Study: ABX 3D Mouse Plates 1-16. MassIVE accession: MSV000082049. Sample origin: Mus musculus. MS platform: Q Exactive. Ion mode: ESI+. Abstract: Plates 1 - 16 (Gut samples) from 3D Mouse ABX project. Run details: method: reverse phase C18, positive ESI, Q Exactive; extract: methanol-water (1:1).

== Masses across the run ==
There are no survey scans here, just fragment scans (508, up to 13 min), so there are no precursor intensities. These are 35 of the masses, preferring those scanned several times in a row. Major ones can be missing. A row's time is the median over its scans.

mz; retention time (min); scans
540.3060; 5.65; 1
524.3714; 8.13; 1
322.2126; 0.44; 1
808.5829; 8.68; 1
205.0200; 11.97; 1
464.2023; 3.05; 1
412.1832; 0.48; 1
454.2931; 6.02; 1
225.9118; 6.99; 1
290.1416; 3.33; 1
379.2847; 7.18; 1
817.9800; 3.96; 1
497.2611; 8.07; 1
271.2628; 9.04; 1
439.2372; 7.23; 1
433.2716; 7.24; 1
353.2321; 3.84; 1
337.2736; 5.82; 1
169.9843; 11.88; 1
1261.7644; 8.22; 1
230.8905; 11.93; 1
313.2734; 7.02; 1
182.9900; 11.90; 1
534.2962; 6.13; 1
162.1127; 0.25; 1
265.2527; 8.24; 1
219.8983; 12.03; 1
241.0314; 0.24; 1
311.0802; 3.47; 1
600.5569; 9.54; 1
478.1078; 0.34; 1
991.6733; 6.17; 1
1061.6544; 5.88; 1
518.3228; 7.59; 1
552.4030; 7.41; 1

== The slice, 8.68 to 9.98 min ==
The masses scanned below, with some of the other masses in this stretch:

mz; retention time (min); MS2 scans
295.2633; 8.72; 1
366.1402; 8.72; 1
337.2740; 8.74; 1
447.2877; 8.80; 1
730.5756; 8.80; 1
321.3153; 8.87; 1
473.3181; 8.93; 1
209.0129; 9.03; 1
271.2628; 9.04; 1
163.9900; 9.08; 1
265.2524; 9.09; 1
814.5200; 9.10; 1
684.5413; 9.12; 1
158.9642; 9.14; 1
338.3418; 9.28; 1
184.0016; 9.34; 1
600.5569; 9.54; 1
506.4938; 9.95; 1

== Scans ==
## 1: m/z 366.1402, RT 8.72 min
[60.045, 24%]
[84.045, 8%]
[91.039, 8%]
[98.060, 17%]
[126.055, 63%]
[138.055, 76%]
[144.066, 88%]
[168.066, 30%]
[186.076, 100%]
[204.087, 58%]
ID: Ion formula C14H24NO10+; adduct and structure open. Confidence 1.00. Likely class: Organooxygen compounds.
Annotated peaks:
- 60.045 = C2H6NO+
- 84.045 = C4H6NO+
- 91.039 = C3H7O3+
- 98.060 = C5H8NO+
- 126.055 = C6H8NO2+
- 138.055 = C7H8NO2+
- 144.066 = C6H10NO3+
- 168.066 = C8H10NO3+ loss of C6H14O7
- 186.076 = C8H12NO4+ loss of C6H12O6
- 204.087 = C8H14NO5+ loss of C6H10O5

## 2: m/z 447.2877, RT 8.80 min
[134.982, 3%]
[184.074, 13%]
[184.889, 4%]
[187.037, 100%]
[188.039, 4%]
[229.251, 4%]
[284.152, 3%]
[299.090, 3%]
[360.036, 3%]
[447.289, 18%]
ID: Ion formula C28H40NaO3+; adduct and structure open. Confidence 0.97. Likely class: Prenol lipids. This ion alone may not settle the call.
Annotated peaks:
- 187.037 = C9H8NaO3+
- 447.289 = C28H40NaO3+ (precursor)

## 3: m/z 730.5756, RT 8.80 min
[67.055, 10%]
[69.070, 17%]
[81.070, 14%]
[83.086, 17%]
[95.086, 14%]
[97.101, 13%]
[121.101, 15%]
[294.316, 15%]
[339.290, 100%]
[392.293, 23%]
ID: Ion formula C41H81NO7P+; adduct and structure open. Confidence 1.00. Likely class: Glycerophospholipids.
Annotated peaks:
- 67.055 = C5H7+
- 69.070 = C5H9+
- 81.070 = C6H9+
- 83.086 = C6H11+
- 95.086 = C7H11+
- 97.101 = C7H13+
- 121.101 = C9H13+
- 294.316 = C20H40N+
- 339.290 = C21H39O3+
- 392.293 = C20H43NO4P+

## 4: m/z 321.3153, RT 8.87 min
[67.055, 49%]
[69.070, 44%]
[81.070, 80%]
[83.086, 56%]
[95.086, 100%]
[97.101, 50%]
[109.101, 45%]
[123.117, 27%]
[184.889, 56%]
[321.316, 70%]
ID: Ion formula C22H41O+; adduct and structure open. Confidence 1.00.
Annotated peaks:
- 67.055 = C5H7+
- 69.070 = C5H9+
- 81.070 = C6H9+
- 83.086 = C6H11+
- 95.086 = C7H11+
- 97.101 = C7H13+
- 109.101 = C8H13+
- 123.117 = C9H15+ loss of C13H26O
- 321.316 = C22H41O+ (precursor)

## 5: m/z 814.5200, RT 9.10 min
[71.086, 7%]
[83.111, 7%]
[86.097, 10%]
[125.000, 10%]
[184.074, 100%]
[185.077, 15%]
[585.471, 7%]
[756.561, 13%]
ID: Best ion formula, uncertain: C43H77NO11P+. Confidence 0.68. Likely class: Glycerophospholipids.
Annotated peaks:
- 71.086 = C5H11+
- 86.097 = C5H12N+
- 125.000 = C2H6O4P+
- 184.074 = C5H15NO4P+
- 585.471 = C34H65O7+

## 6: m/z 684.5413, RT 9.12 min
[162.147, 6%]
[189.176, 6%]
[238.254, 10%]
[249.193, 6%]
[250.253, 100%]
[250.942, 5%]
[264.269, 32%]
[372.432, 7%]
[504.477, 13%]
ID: Level 3: HexCer 33:2;O2 | C39H73NO8 | [M+H]+.
Annotated peaks:
- 238.254 = C16H32N+
- 250.253 = C17H32N+
- 264.269 = C18H34N+
- 504.477 = C33H62NO2+ loss of C6H12O6

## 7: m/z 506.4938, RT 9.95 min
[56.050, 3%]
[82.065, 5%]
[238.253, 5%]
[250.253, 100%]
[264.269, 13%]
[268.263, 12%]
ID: Ion C33H64NO2+, likely [M+H-H2O]+ of C33H65NO3; structure open. Confidence 0.99. Likely class: Sphingolipids.
Annotated peaks:
- 82.065 = C5H8N+
- 238.253 = C16H32N+
- 250.253 = C17H32N+
- 264.269 = C18H34N+
- 268.263 = C17H34NO+

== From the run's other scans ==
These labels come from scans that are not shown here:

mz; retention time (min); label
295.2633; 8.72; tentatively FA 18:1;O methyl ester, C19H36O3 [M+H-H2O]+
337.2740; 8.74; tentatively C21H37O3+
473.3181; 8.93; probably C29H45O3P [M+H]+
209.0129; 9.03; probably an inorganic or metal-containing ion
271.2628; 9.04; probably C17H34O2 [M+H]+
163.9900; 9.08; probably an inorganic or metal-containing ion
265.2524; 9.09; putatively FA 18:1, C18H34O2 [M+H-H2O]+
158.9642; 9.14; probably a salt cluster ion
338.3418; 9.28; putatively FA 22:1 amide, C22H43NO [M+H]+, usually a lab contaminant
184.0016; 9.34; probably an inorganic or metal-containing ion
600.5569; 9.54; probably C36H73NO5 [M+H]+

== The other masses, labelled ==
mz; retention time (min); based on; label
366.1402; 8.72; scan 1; C14H24NO10+
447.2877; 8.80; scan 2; probably C28H40NaO3+
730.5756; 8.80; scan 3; C41H81NO7P+
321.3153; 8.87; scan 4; C22H41O+
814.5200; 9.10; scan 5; tentatively C43H77NO11P+
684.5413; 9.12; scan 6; HexCer 33:2;O2, C39H73NO8 [M+H]+
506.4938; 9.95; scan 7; probably C33H65NO3 [M+H-H2O]+